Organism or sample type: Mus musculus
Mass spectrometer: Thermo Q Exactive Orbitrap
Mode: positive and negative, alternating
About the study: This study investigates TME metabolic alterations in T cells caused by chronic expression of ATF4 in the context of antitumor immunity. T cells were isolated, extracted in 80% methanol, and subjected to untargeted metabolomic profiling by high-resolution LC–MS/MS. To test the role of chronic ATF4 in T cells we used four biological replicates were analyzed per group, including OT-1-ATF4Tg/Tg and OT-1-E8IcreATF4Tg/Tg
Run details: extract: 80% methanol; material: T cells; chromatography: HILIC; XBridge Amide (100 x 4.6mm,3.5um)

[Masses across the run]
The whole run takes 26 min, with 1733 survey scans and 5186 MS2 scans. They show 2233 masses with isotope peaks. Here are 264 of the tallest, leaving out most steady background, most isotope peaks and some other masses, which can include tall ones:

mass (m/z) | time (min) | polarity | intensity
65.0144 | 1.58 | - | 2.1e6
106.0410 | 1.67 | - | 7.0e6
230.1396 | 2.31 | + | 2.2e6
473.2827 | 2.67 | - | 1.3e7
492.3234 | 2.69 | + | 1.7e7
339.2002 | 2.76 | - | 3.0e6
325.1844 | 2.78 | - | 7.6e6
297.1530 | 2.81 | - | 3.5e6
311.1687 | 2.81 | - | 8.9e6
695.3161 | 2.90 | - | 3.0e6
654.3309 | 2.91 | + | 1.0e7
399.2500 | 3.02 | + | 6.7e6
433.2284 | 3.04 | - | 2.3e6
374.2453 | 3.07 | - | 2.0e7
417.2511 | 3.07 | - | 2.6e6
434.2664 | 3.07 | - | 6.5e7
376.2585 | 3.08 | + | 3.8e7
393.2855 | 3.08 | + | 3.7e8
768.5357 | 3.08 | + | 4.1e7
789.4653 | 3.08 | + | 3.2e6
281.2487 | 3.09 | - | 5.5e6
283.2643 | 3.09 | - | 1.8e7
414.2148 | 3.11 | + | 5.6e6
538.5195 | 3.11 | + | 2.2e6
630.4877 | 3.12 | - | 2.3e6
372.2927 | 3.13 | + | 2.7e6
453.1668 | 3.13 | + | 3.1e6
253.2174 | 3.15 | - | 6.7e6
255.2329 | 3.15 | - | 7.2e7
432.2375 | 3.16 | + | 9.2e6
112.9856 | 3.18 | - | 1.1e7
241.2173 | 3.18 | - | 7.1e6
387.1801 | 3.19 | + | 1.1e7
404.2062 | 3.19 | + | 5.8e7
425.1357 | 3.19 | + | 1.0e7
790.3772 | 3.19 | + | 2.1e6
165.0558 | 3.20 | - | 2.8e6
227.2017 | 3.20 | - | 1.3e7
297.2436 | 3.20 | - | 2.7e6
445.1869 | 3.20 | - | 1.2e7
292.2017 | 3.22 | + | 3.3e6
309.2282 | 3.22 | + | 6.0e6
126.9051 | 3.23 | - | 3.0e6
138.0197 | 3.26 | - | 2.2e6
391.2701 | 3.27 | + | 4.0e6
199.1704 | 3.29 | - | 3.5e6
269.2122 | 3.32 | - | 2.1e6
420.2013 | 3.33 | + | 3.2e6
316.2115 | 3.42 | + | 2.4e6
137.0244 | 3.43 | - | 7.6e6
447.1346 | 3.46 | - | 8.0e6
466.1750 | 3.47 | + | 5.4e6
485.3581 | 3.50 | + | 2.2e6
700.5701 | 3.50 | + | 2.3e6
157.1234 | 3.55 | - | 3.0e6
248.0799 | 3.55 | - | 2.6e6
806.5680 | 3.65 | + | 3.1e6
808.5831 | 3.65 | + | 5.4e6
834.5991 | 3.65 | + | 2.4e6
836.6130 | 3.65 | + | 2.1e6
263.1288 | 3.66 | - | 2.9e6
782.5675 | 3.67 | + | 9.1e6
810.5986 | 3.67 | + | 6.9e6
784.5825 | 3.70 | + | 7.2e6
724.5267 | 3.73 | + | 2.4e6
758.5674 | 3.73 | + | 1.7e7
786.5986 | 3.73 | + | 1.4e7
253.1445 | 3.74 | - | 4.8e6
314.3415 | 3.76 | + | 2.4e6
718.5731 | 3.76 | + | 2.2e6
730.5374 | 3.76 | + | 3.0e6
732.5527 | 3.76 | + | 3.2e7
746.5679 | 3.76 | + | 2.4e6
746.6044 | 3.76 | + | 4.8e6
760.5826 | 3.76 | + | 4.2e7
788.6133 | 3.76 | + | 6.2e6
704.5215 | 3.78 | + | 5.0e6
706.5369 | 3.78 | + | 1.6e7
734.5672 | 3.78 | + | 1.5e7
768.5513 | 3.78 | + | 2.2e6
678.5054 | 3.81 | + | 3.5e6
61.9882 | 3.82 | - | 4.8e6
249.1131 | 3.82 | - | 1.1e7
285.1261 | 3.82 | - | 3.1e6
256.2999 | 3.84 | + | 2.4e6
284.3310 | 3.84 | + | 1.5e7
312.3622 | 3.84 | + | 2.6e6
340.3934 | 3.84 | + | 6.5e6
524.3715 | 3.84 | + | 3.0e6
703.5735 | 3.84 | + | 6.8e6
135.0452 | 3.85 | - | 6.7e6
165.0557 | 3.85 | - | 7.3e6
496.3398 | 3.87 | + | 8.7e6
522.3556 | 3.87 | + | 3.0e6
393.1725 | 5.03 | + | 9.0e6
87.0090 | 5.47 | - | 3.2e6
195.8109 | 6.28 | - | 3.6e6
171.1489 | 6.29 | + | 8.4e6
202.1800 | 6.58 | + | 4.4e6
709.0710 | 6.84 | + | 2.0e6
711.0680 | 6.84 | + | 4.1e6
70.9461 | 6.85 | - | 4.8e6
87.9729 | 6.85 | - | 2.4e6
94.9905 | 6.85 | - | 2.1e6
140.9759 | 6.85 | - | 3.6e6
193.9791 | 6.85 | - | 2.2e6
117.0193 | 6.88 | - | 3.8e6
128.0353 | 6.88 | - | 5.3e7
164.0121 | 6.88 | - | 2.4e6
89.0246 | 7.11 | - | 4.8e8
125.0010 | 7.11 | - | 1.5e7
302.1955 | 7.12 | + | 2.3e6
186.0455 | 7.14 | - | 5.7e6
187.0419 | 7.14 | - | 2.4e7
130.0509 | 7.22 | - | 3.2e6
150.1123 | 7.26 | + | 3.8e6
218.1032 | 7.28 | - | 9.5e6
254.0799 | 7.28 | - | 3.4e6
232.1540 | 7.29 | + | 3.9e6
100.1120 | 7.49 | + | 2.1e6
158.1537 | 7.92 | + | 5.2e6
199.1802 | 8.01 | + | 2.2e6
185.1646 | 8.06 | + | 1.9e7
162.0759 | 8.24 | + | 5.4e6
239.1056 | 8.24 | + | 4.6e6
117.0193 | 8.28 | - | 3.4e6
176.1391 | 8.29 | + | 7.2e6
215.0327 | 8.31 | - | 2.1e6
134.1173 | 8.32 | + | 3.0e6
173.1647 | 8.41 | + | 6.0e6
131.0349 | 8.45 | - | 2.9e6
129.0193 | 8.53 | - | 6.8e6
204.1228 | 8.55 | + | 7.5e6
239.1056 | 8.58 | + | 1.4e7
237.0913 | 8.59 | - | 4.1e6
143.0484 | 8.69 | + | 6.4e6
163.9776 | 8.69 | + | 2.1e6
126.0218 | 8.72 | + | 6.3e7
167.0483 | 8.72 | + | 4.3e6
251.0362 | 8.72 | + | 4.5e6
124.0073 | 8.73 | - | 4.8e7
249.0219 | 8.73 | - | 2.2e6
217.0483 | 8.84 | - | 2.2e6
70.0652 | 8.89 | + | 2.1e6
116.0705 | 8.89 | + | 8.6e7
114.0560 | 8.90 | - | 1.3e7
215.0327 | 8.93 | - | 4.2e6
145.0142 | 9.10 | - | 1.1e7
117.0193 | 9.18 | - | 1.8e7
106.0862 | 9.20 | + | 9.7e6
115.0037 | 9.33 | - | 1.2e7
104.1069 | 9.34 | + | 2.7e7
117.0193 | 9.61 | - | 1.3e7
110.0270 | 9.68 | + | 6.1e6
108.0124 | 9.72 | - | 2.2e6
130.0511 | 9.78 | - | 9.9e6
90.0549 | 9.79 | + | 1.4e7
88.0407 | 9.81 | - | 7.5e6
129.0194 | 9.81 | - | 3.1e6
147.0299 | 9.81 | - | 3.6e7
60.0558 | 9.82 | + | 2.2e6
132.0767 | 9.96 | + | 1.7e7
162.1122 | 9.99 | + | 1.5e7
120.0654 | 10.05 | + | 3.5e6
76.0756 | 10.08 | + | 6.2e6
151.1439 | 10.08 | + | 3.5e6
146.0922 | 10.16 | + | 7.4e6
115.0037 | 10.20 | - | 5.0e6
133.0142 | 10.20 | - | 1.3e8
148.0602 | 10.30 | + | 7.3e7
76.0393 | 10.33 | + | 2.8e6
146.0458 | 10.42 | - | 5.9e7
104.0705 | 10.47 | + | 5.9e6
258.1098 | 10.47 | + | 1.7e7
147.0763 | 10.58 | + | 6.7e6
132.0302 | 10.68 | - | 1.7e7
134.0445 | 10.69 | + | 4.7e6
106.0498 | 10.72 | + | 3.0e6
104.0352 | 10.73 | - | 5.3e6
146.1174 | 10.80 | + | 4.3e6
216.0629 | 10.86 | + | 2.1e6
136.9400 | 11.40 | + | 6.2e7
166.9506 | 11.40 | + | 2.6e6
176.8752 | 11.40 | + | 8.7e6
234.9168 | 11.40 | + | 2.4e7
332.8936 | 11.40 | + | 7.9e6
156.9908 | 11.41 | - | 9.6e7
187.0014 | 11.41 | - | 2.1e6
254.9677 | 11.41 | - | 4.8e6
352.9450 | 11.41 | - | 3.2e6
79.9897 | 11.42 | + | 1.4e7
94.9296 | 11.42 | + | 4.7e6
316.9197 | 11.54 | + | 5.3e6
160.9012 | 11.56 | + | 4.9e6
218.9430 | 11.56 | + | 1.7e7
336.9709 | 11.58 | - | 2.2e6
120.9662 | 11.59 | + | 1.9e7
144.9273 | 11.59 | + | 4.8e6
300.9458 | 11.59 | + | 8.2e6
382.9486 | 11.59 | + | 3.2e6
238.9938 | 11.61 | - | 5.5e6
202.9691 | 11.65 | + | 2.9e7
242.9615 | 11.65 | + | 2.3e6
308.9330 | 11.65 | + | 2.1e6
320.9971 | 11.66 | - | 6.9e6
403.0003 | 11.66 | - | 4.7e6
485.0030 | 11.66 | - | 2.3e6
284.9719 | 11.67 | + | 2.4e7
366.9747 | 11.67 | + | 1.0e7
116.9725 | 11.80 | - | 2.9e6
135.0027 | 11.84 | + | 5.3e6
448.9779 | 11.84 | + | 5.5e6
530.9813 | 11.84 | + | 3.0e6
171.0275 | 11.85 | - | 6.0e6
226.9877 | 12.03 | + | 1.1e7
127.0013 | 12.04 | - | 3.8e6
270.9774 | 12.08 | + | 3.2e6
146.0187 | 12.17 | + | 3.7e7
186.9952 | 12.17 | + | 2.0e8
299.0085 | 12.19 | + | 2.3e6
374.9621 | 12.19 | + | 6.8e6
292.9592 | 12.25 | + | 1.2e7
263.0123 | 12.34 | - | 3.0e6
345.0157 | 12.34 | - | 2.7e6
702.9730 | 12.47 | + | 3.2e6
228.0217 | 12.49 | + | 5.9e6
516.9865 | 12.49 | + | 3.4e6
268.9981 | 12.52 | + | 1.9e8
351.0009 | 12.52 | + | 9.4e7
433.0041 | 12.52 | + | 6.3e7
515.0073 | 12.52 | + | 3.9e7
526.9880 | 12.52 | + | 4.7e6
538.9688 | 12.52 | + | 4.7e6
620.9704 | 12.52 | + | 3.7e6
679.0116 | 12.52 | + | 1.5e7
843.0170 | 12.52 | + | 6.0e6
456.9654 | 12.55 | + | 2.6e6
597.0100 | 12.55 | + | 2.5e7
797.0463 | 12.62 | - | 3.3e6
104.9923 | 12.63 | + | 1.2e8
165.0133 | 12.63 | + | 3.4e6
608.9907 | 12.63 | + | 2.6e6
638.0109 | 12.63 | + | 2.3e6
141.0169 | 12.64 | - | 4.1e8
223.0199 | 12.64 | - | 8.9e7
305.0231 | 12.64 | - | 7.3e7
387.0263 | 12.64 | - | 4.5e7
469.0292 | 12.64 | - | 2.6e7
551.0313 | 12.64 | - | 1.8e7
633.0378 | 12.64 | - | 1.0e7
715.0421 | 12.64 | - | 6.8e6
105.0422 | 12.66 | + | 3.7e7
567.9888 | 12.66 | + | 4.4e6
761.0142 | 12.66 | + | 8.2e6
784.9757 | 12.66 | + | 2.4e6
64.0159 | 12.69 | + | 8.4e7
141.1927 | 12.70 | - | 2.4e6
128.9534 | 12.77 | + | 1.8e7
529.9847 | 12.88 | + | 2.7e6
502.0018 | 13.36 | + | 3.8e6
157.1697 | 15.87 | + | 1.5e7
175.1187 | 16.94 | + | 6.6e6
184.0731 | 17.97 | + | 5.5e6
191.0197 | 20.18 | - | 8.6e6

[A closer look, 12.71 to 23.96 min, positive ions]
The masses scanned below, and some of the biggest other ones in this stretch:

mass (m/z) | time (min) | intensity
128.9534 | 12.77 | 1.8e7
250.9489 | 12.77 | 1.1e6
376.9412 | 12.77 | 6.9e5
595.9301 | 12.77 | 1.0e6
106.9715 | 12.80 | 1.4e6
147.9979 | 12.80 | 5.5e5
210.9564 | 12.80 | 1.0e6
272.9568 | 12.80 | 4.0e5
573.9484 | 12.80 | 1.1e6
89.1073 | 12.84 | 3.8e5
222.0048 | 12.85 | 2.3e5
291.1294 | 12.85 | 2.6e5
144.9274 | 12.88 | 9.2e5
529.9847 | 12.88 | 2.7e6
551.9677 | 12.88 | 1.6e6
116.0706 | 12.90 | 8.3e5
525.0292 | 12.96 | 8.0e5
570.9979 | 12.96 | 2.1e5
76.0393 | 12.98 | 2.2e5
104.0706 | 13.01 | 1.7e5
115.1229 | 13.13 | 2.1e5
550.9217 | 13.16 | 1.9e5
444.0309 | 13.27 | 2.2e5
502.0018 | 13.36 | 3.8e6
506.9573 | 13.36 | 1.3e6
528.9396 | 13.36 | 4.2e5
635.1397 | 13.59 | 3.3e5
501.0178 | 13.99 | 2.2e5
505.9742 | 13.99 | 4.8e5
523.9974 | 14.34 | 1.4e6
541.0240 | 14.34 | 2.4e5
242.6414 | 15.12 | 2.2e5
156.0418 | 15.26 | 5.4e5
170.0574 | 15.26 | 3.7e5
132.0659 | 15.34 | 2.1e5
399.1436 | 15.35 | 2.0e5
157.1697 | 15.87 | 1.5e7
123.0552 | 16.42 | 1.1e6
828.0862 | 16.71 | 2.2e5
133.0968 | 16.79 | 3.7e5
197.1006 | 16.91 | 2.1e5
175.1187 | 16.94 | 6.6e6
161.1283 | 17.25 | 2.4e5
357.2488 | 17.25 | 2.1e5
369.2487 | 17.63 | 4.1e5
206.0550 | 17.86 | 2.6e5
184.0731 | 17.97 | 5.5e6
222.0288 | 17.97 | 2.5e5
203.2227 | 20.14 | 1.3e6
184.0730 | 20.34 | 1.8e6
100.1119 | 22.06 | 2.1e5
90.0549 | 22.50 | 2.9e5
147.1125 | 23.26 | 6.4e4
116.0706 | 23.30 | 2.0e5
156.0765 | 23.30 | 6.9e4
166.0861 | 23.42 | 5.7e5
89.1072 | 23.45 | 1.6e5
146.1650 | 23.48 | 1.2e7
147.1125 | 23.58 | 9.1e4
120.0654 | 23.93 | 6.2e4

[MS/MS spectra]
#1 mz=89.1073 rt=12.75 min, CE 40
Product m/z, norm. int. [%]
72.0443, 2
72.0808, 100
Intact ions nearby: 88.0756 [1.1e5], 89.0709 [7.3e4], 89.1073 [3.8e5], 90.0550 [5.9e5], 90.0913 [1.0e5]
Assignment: [M+H]+ of C4H12N2; best candidate, uncertain: Putrescine, NCCCCN. Class: Organonitrogen compounds.
Chance of each structure for C4H12N2 [M+H]+:
  0.54 Putrescine, NCCCCN
  0.46 not listed
Peak formulas, by exact mass:
  72.0808 C4H10N+ (loss of NH3)

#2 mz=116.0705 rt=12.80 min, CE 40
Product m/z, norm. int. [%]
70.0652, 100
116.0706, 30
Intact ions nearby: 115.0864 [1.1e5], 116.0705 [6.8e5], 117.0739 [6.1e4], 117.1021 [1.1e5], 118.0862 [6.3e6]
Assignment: Ion C5H10NO2+, likely [M+H]+ of C5H9NO2; structure open. Class: Carboxylic acids and derivatives. This scan alone may not settle the call.
Chance of each structure for C5H9NO2 [M+H]+:
  0.32 Proline, O=C(O)C1CCCN1
  0.04 2-amino-3-methylbut-3-enoic acid, C=C(C)C(N)C(=O)O
  0.64 not listed
Peak formulas, by exact mass:
  116.0706 C5H10NO2+ precursor
  70.0652 C4H8N+ (loss of CH2O2)

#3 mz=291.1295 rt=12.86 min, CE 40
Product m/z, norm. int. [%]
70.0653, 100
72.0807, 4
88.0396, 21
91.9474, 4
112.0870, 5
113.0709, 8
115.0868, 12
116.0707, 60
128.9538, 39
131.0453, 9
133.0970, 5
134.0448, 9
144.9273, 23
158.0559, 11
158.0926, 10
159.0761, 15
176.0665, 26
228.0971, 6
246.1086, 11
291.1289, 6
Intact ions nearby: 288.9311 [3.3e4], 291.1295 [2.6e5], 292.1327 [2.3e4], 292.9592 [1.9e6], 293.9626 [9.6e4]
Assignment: [M+H]+ of C10H18N4O6; best candidate, uncertain: Argininosuccinic acid, N=C(NCCCC(N)C(=O)O)NC(CC(=O)O)C(=O)O. Class: Carboxylic acids and derivatives.
Chance of each structure for C10H18N4O6 [M+H]+:
  0.53 Argininosuccinic acid, N=C(NCCCC(N)C(=O)O)NC(CC(=O)O)C(=O)O
  0.47 not listed
Peak formulas, by exact mass:
  291.1289 C10H19N4O6+ precursor
  246.1086 C9H16N3O5+ (loss of CH3NO)
  228.0971 C9H14N3O4+ (loss of CH5NO2)
  176.0665 C5H10N3O4+ (loss of C5H9NO2)
  159.0761 C6H11N2O3+ (loss of C4H8N2O3)
  158.0926 C6H12N3O2+ (loss of C4H7NO4)
  158.0559 C5H8N3O3+ (loss of C5H11NO3)
  134.0448 C4H8NO4+ (loss of C6H11N3O2)
  133.0970 C5H13N2O2+ (loss of C5H6N2O4)
  131.0453 C4H7N2O3+ (loss of C6H12N2O3)
  116.0707 C5H10NO2+ (loss of C5H9N3O4)
  115.0868 C5H11N2O+ (loss of C5H8N2O5)
  113.0709 C5H9N2O+ (loss of C5H10N2O5)
  112.0870 C5H10N3+ (loss of C5H9NO6)
  88.0396 C3H6NO2+
  72.0807 C4H10N+
  70.0653 C4H8N+

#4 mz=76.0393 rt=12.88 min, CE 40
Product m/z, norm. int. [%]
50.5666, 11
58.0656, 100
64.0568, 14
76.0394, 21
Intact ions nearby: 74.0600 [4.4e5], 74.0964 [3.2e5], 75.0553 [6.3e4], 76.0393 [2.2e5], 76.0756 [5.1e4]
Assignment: Ion formula C2H6NO2+; adduct and structure open. This scan alone may not settle the call. Much of the strong signal is not assigned to this ion.

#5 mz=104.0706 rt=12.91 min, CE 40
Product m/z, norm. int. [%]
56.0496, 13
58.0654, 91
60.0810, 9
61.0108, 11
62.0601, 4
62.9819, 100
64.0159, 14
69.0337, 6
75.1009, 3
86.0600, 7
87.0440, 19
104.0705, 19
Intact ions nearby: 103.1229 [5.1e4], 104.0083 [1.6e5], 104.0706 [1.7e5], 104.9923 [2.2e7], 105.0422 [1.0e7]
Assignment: Ion C4H10NO2+, likely [M+H]+ of C4H9NO2; structure open. The spectrum may be mixed.

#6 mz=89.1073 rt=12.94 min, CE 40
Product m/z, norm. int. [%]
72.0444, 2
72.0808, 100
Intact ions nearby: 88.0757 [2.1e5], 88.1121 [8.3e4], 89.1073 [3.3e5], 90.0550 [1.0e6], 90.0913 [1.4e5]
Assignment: [M+H]+ of C4H12N2; best candidate, uncertain: Putrescine, NCCCCN. Class: Organonitrogen compounds.
Chance of each structure for C4H12N2 [M+H]+:
  0.54 Putrescine, NCCCCN
  0.46 not listed
Peak formulas, by exact mass:
  72.0808 C4H10N+ (loss of NH3)

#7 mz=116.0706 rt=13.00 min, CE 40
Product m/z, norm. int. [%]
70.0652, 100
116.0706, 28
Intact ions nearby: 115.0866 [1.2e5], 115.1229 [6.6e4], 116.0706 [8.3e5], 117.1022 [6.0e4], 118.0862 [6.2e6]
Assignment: [M+H]+ of C5H9NO2, probably Proline, O=C(O)C1CCCN1. Class: Carboxylic acids and derivatives. This scan alone may not settle the call.
Chance of each structure for C5H9NO2 [M+H]+:
  0.86 Proline, O=C(O)C1CCCN1
  0.14 not listed
Peak formulas, by exact mass:
  116.0706 C5H10NO2+ precursor
  70.0652 C4H8N+ pyrrolinium (proline/pyrrolidine immonium)

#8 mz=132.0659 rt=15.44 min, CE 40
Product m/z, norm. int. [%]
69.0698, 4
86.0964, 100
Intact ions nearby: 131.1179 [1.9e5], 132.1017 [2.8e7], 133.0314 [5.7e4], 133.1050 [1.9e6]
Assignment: Best ion formula, uncertain: C5H10NO3+. Much of the strong signal is not assigned to this ion. The spectrum may be mixed.

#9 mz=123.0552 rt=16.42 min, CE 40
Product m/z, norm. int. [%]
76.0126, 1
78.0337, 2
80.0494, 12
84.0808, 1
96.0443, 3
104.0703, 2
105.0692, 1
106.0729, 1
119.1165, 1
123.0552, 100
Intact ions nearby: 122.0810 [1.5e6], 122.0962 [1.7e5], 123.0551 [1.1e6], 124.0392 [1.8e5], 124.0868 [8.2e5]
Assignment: [M+H]+ of C6H6N2O, probably Nicotinamide, NC(=O)c1cccnc1. Class: Pyridines and derivatives. This scan alone may not settle the call.
Chance of each structure for C6H6N2O [M+H]+:
  0.88 Nicotinamide, NC(=O)c1cccnc1
  0.12 not listed
Peak formulas, by exact mass:
  123.0552 C6H7N2O+ precursor
  96.0443 C5H6NO+ (loss of HCN)
  80.0494 C5H6N+ (loss of HNCO)
  78.0337 C5H4N+ (loss of CH3NO)

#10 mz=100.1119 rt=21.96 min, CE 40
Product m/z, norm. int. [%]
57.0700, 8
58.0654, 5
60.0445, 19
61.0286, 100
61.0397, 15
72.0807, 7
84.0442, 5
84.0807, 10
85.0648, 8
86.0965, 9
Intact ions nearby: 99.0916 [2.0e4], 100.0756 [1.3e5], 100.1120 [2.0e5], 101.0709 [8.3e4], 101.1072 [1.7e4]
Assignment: Best ion formula, uncertain: C6H14N+. Much of the strong signal is not assigned to this ion.

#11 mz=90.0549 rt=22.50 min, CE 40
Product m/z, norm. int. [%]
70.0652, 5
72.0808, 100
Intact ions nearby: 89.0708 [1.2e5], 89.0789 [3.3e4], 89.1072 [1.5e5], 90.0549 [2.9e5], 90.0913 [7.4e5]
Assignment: Ion formula C3H8NO2+; adduct and structure open. Much of the strong signal is not assigned to this ion. The spectrum may be mixed.

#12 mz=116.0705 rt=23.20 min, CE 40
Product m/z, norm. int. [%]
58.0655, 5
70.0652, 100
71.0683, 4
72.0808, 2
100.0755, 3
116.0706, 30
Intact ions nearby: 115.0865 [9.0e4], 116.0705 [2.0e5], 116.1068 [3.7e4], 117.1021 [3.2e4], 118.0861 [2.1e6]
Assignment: [M+H]+ of C5H9NO2: Proline, O=C(O)C1CCCN1. Class: Carboxylic acids and derivatives.
Chance of each structure for C5H9NO2 [M+H]+:
  0.91 Proline, O=C(O)C1CCCN1
  0.09 not listed
Peak formulas, by exact mass:
  116.0706 C5H10NO2+ precursor
  70.0652 C4H8N+ pyrrolinium (proline/pyrrolidine immonium)
  58.0655 C3H8N+ (loss of C2H2O2)

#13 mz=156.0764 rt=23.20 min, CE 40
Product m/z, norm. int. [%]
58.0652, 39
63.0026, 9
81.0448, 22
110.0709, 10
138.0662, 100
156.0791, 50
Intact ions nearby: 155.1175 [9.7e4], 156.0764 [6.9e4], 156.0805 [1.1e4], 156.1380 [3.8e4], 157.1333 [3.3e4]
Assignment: Ion C6H10N3O2+, likely [M+H]+ of C6H9N3O2; structure open.
Peak formulas, by exact mass:
  138.0662 C6H8N3O+ (loss of H2O)
  110.0709 C5H8N3+ (loss of CH2O2)
  81.0448 C4H5N2+ (loss of C2H5NO2)
  58.0652 C3H8N+ (loss of C3H2N2O2)

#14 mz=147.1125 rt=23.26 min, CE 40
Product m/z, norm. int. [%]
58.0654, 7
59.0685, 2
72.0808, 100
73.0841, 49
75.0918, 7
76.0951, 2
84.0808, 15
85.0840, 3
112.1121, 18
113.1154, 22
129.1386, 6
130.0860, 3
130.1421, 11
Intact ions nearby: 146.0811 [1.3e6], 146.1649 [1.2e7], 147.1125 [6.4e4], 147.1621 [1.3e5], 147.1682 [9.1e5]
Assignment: Ion formula C6H15N2O2+; adduct and structure open.
Peak formulas, by exact mass:
  84.0808 C5H10N+ (loss of CH5NO2)
  75.0918 C3H11N2+ (loss of C3H4O2)
  72.0808 C4H10N+ (loss of C2H5NO2)
  58.0654 C3H8N+ (loss of C3H7NO2)

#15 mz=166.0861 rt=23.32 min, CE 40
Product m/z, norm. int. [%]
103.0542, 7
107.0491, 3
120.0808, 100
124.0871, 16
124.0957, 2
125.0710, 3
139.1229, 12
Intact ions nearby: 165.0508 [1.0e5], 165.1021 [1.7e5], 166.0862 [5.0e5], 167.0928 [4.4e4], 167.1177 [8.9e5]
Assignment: [M+H]+ of C9H11NO2: Phenylalanine, NC(Cc1ccccc1)C(=O)O. Class: Carboxylic acids and derivatives.
Chance of each structure for C9H11NO2 [M+H]+:
  0.92 Phenylalanine, NC(Cc1ccccc1)C(=O)O
  0.08 not listed
Peak formulas, by exact mass:
  120.0808 C8H10N+ phenylalanine immonium
  103.0542 C8H7+ (loss of CH5NO2)

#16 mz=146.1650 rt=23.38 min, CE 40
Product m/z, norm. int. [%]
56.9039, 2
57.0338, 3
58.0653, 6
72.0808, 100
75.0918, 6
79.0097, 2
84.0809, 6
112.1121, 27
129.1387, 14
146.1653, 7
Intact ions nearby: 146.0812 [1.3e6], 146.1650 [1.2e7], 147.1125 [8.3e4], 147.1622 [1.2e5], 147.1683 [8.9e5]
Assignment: Level 2: spermidine | C7H19N3 | [M+H]+ | NCCCCNCCCN. (Organic nitrogen compounds / Organonitrogen compounds).
Peak formulas, by exact mass:
  146.1653 C7H20N3+ precursor
  129.1387 C7H17N2+ (loss of NH3)
  75.0918 C3H11N2+ (loss of C4H9N)
  72.0808 C4H10N+ (*CCCCN)
  58.0653 C3H8N+ (loss of C4H12N2)

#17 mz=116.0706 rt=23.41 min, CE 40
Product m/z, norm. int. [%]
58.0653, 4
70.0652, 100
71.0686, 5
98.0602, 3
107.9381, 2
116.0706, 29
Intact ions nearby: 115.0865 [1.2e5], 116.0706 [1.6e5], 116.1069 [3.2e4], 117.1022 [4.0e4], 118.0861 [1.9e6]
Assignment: [M+H]+ of C5H9NO2: Proline, O=C(O)C1CCCN1. Class: Carboxylic acids and derivatives.
Chance of each structure for C5H9NO2 [M+H]+:
  0.92 Proline, O=C(O)C1CCCN1
  0.08 not listed
Peak formulas, by exact mass:
  116.0706 C5H10NO2+ precursor
  70.0652 C4H8N+ pyrrolinium (proline/pyrrolidine immonium)
  58.0653 C3H8N+ (loss of C2H2O2)

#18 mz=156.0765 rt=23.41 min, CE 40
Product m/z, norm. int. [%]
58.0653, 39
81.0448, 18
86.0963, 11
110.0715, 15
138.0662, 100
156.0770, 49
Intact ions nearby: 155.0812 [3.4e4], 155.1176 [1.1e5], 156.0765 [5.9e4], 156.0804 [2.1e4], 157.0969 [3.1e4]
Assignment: Ion C6H10N3O2+, likely [M+H]+ of C6H9N3O2; structure open.
Peak formulas, by exact mass:
  156.0770 C6H10N3O2+ precursor
  138.0662 C6H8N3O+ (loss of H2O)
  110.0715 C5H8N3+ (loss of CH2O2)
  81.0448 C4H5N2+ (loss of C2H5NO2)
  58.0653 C3H8N+ (loss of C3H2N2O2)

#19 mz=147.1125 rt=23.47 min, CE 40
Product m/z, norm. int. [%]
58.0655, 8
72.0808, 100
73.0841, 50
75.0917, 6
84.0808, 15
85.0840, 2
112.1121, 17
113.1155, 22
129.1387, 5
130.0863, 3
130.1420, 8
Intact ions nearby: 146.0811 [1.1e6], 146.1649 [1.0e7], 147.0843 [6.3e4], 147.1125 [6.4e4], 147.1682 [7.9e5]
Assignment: Ion formula C6H15N2O2+; adduct and structure open.
Peak formulas, by exact mass:
  84.0808 C5H10N+ (loss of CH5NO2)
  75.0917 C3H11N2+ (loss of C3H4O2)
  72.0808 C4H10N+ (loss of C2H5NO2)
  58.0655 C3H8N+ (loss of C3H7NO2)

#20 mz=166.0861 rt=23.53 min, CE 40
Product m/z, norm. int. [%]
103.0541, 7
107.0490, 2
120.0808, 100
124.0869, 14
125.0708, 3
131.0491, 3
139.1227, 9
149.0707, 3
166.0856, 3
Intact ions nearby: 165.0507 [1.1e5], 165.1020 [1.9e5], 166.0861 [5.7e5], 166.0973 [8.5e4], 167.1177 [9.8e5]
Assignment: [M+H]+ of C9H11NO2: Phenylalanine, NC(Cc1ccccc1)C(=O)O. Class: Carboxylic acids and derivatives.
Chance of each structure for C9H11NO2 [M+H]+:
  0.93 Phenylalanine, NC(Cc1ccccc1)C(=O)O
  0.07 not listed
Peak formulas, by exact mass:
  166.0856 C9H12NO2+ precursor
  120.0808 C8H10N+ phenylalanine immonium
  103.0541 C8H7+ (loss of CH5NO2)

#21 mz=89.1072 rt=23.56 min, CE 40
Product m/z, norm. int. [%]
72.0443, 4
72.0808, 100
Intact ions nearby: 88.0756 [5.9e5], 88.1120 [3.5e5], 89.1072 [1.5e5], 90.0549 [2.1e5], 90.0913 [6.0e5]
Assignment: Ion C4H13N2+, likely [M+H]+ of C4H12N2; structure open. Class: Organonitrogen compounds.
Chance of each structure for C4H12N2 [M+H]+:
  0.15 Putrescine, NCCCCN
  0.08 1,1-Dimethylethylenediamine, CN(C)CCN
  0.77 not listed
Peak formulas, by exact mass:
  72.0808 C4H10N+ (loss of NH3)

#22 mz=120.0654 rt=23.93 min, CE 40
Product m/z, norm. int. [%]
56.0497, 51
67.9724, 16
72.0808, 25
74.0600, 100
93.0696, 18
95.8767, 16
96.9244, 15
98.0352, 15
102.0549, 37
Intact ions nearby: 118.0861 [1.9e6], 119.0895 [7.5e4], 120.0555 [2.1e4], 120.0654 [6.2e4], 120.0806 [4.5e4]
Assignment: Precursor loses H2O to 102.0549, CH2O2 to 74.0600, CH2O2 + H2O to 56.0497. Candidate ion formulas, none certain: C4H10NO3+, score 0.94. If right, neutral C4H9NO3, [M+H]+. If C4H10NO3+: assigned ions: 102.0549 C4H8NO2+, 74.0600 C3H8NO+, 56.0497 C3H6N+. The spectrum may be mixed.

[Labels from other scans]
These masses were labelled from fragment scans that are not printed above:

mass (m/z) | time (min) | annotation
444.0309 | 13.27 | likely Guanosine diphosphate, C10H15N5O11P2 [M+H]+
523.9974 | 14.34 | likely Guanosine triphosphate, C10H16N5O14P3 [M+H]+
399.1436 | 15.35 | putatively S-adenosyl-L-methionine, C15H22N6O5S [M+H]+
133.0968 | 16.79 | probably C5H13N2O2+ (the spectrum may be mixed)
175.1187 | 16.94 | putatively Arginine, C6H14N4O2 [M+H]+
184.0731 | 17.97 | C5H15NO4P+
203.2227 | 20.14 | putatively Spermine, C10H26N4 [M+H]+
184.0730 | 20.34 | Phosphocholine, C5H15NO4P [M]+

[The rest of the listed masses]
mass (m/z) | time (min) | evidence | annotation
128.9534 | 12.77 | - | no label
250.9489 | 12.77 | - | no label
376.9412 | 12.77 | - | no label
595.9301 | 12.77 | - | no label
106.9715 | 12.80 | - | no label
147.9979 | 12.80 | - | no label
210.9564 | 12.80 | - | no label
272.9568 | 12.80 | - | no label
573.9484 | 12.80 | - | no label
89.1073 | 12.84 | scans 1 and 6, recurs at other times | tentatively Putrescine, C4H12N2 [M+H]+ (perhaps background, or a peak's tail)
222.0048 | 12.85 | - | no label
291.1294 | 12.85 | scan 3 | tentatively Argininosuccinic acid, C10H18N4O6 [M+H]+
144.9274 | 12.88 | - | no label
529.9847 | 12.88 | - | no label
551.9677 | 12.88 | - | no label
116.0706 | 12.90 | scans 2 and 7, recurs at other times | likely Proline, C5H9NO2 [M+H]+ (perhaps background, or a peak's tail)
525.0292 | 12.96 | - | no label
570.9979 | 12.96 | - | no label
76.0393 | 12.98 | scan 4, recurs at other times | probably C2H6NO2+ (the spectrum may be mixed) (perhaps background, or a peak's tail)
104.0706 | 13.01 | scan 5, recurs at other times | probably C4H9NO2 [M+H]+ (the spectrum may be mixed) (perhaps background, or a peak's tail)
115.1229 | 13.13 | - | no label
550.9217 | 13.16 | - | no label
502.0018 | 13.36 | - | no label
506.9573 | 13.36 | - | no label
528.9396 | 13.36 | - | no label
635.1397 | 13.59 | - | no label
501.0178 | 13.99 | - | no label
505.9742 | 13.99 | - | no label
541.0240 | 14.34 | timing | probably [M+NH4]+ of the molecule that gives 523.9974 (likely Guanosine triphosphate)
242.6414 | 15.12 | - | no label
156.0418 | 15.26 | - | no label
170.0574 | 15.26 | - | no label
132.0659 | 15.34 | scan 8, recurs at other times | tentatively C5H10NO3+ (the spectrum may be mixed) (perhaps background, or a peak's tail)
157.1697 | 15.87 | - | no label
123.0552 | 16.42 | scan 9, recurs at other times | likely Nicotinamide, C6H6N2O [M+H]+ (perhaps background, or a peak's tail)
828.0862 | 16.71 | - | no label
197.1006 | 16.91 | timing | probably [M+Na]+ of the molecule that gives 175.1187 (putatively Arginine)
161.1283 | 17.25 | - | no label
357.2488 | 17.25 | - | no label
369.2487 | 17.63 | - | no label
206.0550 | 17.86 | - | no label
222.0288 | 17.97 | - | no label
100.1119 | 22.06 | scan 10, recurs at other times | tentatively C6H14N+ (the spectrum may be mixed) (perhaps background, or a peak's tail)
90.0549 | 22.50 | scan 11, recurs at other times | probably C3H8NO2+ (the spectrum may be mixed) (perhaps background, or a peak's tail)
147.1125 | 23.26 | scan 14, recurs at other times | C6H15N2O2+ (perhaps background, or a peak's tail)
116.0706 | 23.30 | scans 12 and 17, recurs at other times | Proline, C5H9NO2 [M+H]+ (perhaps background, or a peak's tail)
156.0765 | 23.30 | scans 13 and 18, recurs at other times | probably C6H9N3O2 [M+H]+ (perhaps background, or a peak's tail)
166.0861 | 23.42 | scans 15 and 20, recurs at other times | Phenylalanine, C9H11NO2 [M+H]+ (perhaps background, or a peak's tail)
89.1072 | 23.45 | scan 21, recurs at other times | probably C4H12N2 [M+H]+ (perhaps background, or a peak's tail)
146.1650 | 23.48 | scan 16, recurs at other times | putatively spermidine, C7H19N3 [M+H]+ (perhaps background, or a peak's tail)
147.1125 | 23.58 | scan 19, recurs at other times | C6H15N2O2+ (perhaps background, or a peak's tail)
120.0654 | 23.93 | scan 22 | no label

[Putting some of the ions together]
- At 14.34 min, 2 masses probably come from one molecule, likely Guanosine triphosphate (C10H16N5O14P3): 523.9974 [M+H]+ and 541.0240 [M+NH4]+.
- At 16.94 min, 2 masses probably come from one molecule, putatively Arginine (C6H14N4O2): 175.1187 [M+H]+ and 197.1006 [M+Na]+.